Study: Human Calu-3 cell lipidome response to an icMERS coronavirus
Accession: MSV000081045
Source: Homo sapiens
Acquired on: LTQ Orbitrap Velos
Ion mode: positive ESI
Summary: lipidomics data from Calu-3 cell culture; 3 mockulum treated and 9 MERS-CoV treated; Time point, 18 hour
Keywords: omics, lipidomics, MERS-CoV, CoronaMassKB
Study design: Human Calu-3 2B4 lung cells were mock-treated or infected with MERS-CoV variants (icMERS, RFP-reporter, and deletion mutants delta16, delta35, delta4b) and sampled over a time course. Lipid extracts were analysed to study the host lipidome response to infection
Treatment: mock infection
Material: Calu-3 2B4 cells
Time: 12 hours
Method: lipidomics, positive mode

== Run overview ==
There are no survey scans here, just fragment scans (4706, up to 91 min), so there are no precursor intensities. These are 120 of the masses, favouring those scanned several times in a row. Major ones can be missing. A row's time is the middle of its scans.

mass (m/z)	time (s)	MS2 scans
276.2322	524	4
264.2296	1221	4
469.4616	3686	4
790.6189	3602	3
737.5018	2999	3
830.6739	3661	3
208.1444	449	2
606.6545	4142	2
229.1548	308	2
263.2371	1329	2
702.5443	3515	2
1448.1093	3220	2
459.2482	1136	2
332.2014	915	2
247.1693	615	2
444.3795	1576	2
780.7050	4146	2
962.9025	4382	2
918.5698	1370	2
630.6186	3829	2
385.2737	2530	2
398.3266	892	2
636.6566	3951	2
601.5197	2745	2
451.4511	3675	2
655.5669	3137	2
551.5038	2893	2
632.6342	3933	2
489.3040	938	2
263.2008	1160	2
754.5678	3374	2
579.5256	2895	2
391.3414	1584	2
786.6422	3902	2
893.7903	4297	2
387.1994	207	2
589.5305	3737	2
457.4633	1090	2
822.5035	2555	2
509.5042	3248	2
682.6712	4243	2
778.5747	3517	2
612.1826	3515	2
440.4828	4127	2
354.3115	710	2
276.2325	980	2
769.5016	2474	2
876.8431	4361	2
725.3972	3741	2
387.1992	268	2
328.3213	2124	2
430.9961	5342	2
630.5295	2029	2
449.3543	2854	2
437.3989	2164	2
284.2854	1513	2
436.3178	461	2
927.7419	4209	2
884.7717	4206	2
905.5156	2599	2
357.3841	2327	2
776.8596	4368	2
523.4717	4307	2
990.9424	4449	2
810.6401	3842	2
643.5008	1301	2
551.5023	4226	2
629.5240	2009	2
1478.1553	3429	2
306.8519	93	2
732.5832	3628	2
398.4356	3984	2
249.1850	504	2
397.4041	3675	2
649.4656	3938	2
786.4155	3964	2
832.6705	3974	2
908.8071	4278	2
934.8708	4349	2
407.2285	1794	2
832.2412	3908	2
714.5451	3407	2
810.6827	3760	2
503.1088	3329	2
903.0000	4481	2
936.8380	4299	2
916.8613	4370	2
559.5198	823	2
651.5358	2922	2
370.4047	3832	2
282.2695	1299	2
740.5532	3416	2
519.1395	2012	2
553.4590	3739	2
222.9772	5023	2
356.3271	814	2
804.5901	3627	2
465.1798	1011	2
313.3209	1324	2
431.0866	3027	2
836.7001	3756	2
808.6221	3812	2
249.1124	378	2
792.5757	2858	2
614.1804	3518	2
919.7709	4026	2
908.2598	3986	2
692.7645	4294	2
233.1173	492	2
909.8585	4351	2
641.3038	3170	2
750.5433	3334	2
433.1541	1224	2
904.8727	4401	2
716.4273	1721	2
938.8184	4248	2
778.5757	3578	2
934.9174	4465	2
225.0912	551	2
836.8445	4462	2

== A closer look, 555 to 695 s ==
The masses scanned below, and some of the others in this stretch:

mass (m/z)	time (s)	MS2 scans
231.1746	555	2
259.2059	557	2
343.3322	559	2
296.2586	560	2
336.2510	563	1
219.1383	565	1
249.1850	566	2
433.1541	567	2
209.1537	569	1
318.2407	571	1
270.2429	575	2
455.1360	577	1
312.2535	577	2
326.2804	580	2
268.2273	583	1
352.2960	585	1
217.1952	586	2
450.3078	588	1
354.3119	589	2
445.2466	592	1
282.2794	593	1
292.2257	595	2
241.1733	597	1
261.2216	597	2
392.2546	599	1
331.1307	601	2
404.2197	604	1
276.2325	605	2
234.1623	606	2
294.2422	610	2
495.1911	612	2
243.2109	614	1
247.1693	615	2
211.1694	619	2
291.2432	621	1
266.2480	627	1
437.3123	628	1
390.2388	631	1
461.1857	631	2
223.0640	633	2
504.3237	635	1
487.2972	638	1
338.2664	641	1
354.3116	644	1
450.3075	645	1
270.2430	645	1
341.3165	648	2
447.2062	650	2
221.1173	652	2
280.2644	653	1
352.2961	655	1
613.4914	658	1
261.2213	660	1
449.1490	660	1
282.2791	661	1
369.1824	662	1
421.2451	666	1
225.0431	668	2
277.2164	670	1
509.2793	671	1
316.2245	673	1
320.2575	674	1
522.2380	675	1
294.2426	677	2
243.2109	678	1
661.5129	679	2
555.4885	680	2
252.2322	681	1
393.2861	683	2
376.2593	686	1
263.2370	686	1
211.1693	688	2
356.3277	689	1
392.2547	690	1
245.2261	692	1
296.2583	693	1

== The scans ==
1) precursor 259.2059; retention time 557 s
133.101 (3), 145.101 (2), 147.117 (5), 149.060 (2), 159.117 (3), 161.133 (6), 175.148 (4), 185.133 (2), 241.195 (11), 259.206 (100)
The ion is C18H27O+.
Fragment ions: 259.206 = C18H27O+ precursor | 241.195 = C18H25+ (loss of H2O) | 185.133 = C14H17+ (loss of C4H10O) | 175.148 = C13H19+ (loss of C5H8O) | 161.133 = C12H17+ (loss of C6H10O) | 159.117 = C12H15+ | 147.117 = C11H15+ | 145.101 = C11H13+ | 133.101 = C10H13+

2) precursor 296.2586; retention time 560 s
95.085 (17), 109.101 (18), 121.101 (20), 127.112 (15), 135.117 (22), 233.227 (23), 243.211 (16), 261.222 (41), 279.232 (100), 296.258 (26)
The ion is C18H34NO2+.
Fragment ions: 296.258 = C18H34NO2+ precursor | 279.232 = C18H31O2+ (loss of NH3) | 261.222 = C18H29O+ (loss of H2O + NH3) | 243.211 = C18H27+ (loss of 2 H2O + NH3) | 233.227 = C17H29+ (loss of CH5NO2) | 135.117 = C10H15+ | 127.112 = C8H15O+ | 121.101 = C9H13+ | 109.101 = C8H13+ | 95.085 = C7H11+

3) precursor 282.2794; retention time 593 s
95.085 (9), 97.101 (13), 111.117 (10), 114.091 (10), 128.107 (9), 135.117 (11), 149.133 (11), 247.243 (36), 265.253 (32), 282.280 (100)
A weak lead: FA 18:1 amide, C18H35NO, [M+H]+.
Fragment ions: 282.280 = C18H36NO+ precursor | 265.253 = C18H33O+ (loss of NH3) | 247.243 = C18H31+ (loss of H2O + NH3) | 149.133 = C11H17+ | 135.117 = C10H15+ | 128.107 = C7H14NO+ | 114.091 = C6H12NO+ | 111.117 = C8H15+ | 97.101 = C7H13+ | 95.085 = C7H11+

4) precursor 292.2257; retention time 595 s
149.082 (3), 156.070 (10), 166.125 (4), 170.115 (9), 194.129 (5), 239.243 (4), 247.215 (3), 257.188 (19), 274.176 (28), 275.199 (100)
Ion formula probably C16H31NNaO2+. This ion alone may not settle the call.
Fragment ions: 275.199 = C16H28NaO2+ (loss of NH3) | 170.115 = C7H17NNaO2+

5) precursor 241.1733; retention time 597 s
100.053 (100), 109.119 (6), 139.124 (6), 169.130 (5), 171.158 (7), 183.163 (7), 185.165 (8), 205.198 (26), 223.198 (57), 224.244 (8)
The ion is C13H25N2S+. A better scan would help confirm this. Some main peaks are unassigned, so the spectrum may be mixed.

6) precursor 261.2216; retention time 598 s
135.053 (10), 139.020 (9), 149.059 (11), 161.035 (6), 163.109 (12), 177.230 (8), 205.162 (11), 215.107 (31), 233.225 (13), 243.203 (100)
The ion is C18H29O+. A better scan would help confirm this. Some main peaks are unassigned, so the spectrum may be mixed.

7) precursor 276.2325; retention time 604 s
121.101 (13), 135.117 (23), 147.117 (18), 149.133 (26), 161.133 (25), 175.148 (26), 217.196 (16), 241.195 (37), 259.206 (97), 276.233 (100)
The ion is C18H30NO+.
Fragment ions: 276.233 = C18H30NO+ precursor | 259.206 = C18H27O+ (loss of NH3) | 241.195 = C18H25+ (loss of H2O + NH3) | 217.196 = C16H25+ (loss of C2H5NO) | 175.148 = C13H19+ | 161.133 = C12H17+ | 149.133 = C11H17+ | 147.117 = C11H15+ | 135.117 = C10H15+ | 121.101 = C9H13+

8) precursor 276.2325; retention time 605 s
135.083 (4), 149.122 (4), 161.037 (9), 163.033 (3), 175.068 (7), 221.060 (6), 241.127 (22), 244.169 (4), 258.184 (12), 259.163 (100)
The ion is C18H30NO+. A better scan would help confirm this. Some main peaks are unassigned, so the spectrum may be mixed.

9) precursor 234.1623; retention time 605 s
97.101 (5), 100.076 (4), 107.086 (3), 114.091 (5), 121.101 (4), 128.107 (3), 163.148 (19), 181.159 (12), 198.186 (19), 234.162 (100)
Ion formula probably C12H25ClNO+.
Fragment ions: 234.162 = C12H25ClNO+ precursor | 198.186 = C12H24NO+ (loss of HCl) | 128.107 = C7H14NO+ | 121.101 = C9H13+ | 114.091 = C6H12NO+ | 107.086 = C8H11+ | 100.076 = C5H10NO+ | 97.101 = C7H13+

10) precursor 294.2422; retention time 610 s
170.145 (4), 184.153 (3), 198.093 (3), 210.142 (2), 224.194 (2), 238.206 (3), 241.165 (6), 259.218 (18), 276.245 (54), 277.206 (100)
The ion is C18H32NO2+. A better scan would help confirm this.

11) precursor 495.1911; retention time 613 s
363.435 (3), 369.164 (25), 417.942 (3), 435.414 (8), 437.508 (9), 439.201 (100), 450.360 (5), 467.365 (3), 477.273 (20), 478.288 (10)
Candidate ion formulas, none certain: C30H27N2O5+ 0.09.

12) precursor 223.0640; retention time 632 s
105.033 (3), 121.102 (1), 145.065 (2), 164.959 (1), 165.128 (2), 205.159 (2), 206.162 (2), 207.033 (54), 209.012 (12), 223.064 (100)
Reads as siloxane background ion.

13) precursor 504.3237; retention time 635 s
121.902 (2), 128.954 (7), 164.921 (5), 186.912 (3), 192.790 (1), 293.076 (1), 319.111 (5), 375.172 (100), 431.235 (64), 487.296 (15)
Ion formula probably C29H47NO4P+.
Possible structures for C29H43O4P [M+NH4]+ (probability): CC(C)(C)c1cc2c(c(C(C)(C)C)c1)OP(=O)(O)Oc1c(cc(C(C)(C)C)cc1C(C)(C)C)C2 (0.47) | other (0.53)
Fragment ions: 487.296 = C29H44O4P+ (loss of NH3) | 431.235 = C25H36O4P+ (loss of C4H11N) | 375.172 = C21H28O4P+ | 319.111 = C17H20O4P+

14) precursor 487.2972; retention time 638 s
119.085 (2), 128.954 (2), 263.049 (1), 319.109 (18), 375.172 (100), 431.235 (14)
[M+H]+ of C29H43O4P; best candidate, uncertain: CC(C)(C)c1cc2c(c(C(C)(C)C)c1)OP(=O)(O)Oc1c(cc(C(C)(C)C)cc1C(C)(C)C)C2. Likely class: Organic phosphoric acids and derivatives.
Possible structures for C29H43O4P [M+H]+ (probability): CC(C)(C)c1cc2c(c(C(C)(C)C)c1)OP(=O)(O)Oc1c(cc(C(C)(C)C)cc1C(C)(C)C)C2 (0.53) | CC(C)(C)c1ccc2c(C(C)(C)C)c1Cc1c(C(C)(C)C)ccc(c1C(C)(C)C)OP(=O)(O)O2 (0.04) | COP1(=O)Oc2c(cc(C(C)(C)C)cc2C(C)(C)C)-c2cc(C(C)(C)C)cc(C(C)(C)C)c2O1 (0.04) | CC(C)(C)c1cc2c(c(C(C)(C)C)c1)Cc1c(cc(C(C)(C)C)cc1C(C)(C)C)OP(=O)(O)O2 (0.04) | other (0.35)
Fragment ions: 431.235 = C25H36O4P+ (loss of C4H8) | 375.172 = C21H28O4P+ | 319.109 = C17H20O4P+

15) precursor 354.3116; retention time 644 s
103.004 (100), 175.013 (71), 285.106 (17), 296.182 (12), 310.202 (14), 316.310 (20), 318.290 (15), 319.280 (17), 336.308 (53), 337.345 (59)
Reads as siloxane background ion. A better scan would help confirm this.

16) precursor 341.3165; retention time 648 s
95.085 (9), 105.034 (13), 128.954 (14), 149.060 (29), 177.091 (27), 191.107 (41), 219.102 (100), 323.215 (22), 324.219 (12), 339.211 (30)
Ion formula probably C20H41N2O2+. A better scan would help confirm this.

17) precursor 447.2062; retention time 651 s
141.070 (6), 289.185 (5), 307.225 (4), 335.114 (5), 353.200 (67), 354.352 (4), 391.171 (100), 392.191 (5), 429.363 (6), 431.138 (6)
Candidate ion formulas, none certain: C22H31N4O4S+ 0.26. Small ions: 141.070 C11H9+.

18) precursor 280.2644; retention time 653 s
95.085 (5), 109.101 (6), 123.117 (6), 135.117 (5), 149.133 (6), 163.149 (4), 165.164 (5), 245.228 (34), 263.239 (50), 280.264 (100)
The ion is C18H34NO+. Likely class: Fatty Acyls.
Fragment ions: 280.264 = C18H34NO+ precursor | 245.228 = C18H29+ (loss of H2O + NH3) | 165.164 = C12H21+ | 163.149 = C12H19+ | 149.133 = C11H17+ | 135.117 = C10H15+ | 123.117 = C9H15+ | 109.101 = C8H13+ | 95.085 = C7H11+

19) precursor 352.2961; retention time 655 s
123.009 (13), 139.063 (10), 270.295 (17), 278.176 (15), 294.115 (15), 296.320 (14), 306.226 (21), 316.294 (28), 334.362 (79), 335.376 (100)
Ion formula probably C20H38N3O2+. A better scan would help confirm this. Some main peaks are unassigned, so the spectrum may be mixed.

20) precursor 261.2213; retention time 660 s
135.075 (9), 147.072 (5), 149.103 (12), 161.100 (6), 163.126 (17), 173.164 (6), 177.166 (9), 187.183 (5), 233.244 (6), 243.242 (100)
Ion formula probably C18H29O+. A better scan would help confirm this. Some main peaks are unassigned, so the spectrum may be mixed.

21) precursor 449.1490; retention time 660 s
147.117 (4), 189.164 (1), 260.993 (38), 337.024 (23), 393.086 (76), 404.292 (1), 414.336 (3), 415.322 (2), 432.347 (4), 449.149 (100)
Candidate ion formulas, none certain: C20H25N4O6S+ 0.43; C19H31O8P2+ 0.32; C24H27NaO5P+ 0.17. Mass differences fit C4H8 to 393.086.

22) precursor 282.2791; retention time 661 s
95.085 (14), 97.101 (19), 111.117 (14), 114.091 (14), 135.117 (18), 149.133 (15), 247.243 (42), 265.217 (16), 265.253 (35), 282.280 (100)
C18H35NO, seen as [M+H]+: FA 18:1 amide. The chain is known only by its carbons and double bonds. (fatty acid amide).
Fragment ions: 282.280 = C18H36NO+ precursor | 265.253 = C18H33O+ (loss of NH3) | 247.243 = C18H31+ (loss of H2O + NH3) | 149.133 = C11H17+ | 135.117 = C10H15+ | 114.091 = C6H12NO+ | 111.117 = C8H15+ | 97.101 = C7H13+ | 95.085 = C7H11+

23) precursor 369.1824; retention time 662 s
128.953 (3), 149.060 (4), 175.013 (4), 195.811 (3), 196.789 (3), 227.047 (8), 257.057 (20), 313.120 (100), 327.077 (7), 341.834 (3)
Ion formula probably C21H25N2O4+. A better scan would help confirm this.

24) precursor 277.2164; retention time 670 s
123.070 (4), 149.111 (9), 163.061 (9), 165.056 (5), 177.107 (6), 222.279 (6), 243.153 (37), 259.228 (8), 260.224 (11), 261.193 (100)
Ion formula probably C18H29O2+. A better scan would help confirm this. Some main peaks are unassigned, so the spectrum may be mixed.

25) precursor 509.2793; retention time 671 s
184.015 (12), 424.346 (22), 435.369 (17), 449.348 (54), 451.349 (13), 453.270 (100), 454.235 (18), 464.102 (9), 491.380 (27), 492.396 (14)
The ion is C29H43NaO4P+. This ion alone may not settle the call.

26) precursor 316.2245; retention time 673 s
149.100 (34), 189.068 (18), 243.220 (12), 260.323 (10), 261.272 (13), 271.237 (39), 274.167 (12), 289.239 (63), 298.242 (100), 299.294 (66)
The ion is C18H31NNaO2+. This ion alone may not settle the call. Some main peaks are unassigned, so the spectrum may be mixed.

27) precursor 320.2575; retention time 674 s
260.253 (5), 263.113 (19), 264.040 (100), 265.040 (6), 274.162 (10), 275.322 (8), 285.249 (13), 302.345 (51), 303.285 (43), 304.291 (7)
Ion formula probably C20H34NO2+. A better scan would help confirm this.

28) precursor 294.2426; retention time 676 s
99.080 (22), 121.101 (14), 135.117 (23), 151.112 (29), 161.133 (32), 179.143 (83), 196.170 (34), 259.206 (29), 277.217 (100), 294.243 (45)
The ion is C18H32NO2+.
Fragment ions: 294.243 = C18H32NO2+ precursor | 277.217 = C18H29O2+ (loss of NH3) | 259.206 = C18H27O+ (loss of H2O + NH3) | 196.170 = C12H22NO+ (loss of C6H10O) | 179.143 = C12H19O+ | 161.133 = C12H17+ | 151.112 = C10H15O+ | 135.117 = C10H15+ | 121.101 = C9H13+ | 99.080 = C6H11O+

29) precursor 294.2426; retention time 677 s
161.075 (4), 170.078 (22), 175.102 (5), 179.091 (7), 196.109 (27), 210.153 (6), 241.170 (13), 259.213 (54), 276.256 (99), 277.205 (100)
The ion is C18H32NO2+. A better scan would help confirm this. Some main peaks are unassigned, so the spectrum may be mixed.

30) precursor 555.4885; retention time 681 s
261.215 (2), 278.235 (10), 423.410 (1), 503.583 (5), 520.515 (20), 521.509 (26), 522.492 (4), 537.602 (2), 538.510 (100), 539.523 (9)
Ion formula probably C36H63N2O2+. A better scan would help confirm this. Some main peaks are unassigned, so the spectrum may be mixed.

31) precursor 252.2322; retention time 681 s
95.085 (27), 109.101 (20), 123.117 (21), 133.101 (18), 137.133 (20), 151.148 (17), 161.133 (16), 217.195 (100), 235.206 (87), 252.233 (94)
C16H30NO+; most likely C16H29NO as [M+H]+. No structure assigned. Likely class: Fatty Acyls.
Fragment ions: 252.233 = C16H30NO+ precursor | 235.206 = C16H27O+ (loss of NH3) | 217.195 = C16H25+ (loss of H2O + NH3) | 151.148 = C11H19+ | 137.133 = C10H17+ | 133.101 = C10H13+ | 123.117 = C9H15+ | 109.101 = C8H13+ | 95.085 = C7H11+

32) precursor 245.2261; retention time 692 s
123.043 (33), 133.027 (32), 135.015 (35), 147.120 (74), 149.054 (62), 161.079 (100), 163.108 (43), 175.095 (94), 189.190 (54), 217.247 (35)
Ion formula probably C18H29+. A better scan would help confirm this. Some main peaks are unassigned, so the spectrum may be mixed.

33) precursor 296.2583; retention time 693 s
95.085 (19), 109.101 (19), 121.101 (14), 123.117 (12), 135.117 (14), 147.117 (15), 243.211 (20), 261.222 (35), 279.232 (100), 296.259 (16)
The ion is C18H34NO2+. Likely class: Fatty Acyls.
Fragment ions: 296.259 = C18H34NO2+ precursor | 279.232 = C18H31O2+ (loss of NH3) | 261.222 = C18H29O+ (loss of H2O + NH3) | 243.211 = C18H27+ (loss of 2 H2O + NH3) | 147.117 = C11H15+ | 135.117 = C10H15+ | 123.117 = C9H15+ | 121.101 = C9H13+ | 109.101 = C8H13+ | 95.085 = C7H11+

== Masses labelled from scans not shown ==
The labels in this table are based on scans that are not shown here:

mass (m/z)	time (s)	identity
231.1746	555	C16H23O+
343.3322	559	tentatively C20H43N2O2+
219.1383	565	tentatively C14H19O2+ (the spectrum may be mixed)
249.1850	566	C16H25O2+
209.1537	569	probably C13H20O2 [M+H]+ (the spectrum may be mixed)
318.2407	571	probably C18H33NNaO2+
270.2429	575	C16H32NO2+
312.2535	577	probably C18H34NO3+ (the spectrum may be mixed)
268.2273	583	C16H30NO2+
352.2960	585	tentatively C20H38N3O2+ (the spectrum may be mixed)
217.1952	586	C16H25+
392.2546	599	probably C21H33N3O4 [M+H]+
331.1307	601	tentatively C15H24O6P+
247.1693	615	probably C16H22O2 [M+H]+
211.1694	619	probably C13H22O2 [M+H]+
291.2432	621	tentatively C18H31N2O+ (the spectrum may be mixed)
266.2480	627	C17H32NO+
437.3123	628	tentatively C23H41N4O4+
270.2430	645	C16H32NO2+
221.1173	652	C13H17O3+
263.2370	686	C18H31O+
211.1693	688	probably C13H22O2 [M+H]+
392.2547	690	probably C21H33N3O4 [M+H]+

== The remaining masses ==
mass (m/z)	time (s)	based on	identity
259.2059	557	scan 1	C18H27O+
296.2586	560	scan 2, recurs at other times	C18H34NO2+ (perhaps background, or a peak's tail)
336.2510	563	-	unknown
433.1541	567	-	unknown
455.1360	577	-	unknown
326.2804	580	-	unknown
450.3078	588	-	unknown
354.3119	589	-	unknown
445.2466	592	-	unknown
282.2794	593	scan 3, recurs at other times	tentatively FA 18:1 amide, C18H35NO [M+H]+, usually a lab contaminant (perhaps background, or a peak's tail)
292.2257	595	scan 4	tentatively C16H31NNaO2+
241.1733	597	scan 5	probably C13H25N2S+ (the spectrum may be mixed)
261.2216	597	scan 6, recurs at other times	probably C18H29O+ (the spectrum may be mixed) (perhaps background, or a peak's tail)
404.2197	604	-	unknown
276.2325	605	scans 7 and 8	C18H30NO+
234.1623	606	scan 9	tentatively C12H25ClNO+
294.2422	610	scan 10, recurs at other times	probably C18H32NO2+ (perhaps background, or a peak's tail)
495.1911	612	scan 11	unknown
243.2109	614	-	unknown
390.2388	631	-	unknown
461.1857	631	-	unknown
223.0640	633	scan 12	probably a siloxane background ion
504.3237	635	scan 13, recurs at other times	tentatively C29H47NO4P+ (perhaps background, or a peak's tail)
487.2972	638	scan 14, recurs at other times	tentatively CC(C)(C)c1cc2c(c(C(C)(C)C)c1)OP(=O)(O)Oc1c(cc(C(C)(C)C)cc1C(C)(C)C)C2, C29H43O4P [M+H]+, usually a lab contaminant (perhaps background, or a peak's tail)
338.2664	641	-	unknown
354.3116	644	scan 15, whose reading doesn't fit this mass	unknown
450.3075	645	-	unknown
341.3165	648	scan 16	tentatively C20H41N2O2+
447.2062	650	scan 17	unknown
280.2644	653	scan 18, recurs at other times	C18H34NO+ (perhaps background, or a peak's tail)
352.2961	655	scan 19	tentatively C20H38N3O2+ (the spectrum may be mixed)
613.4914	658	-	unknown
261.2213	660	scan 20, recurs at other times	tentatively C18H29O+ (the spectrum may be mixed) (perhaps background, or a peak's tail)
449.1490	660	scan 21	unknown
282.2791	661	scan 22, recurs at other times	putatively FA 18:1 amide, C18H35NO [M+H]+, usually a lab contaminant (perhaps background, or a peak's tail)
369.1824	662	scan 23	tentatively C21H25N2O4+
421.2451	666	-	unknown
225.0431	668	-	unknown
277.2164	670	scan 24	tentatively C18H29O2+ (the spectrum may be mixed)
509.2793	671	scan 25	probably C29H43NaO4P+
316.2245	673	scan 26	probably C18H31NNaO2+ (the spectrum may be mixed)
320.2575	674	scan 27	tentatively C20H34NO2+
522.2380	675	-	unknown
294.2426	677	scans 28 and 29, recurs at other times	C18H32NO2+ (perhaps background, or a peak's tail)
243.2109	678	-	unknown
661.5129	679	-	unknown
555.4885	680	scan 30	tentatively C36H63N2O2+ (the spectrum may be mixed)
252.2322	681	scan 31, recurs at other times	probably C16H29NO [M+H]+ (perhaps background, or a peak's tail)
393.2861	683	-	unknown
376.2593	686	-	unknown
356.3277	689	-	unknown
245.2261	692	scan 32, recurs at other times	tentatively C18H29+ (the spectrum may be mixed) (perhaps background, or a peak's tail)
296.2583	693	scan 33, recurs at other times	C18H34NO2+ (perhaps background, or a peak's tail)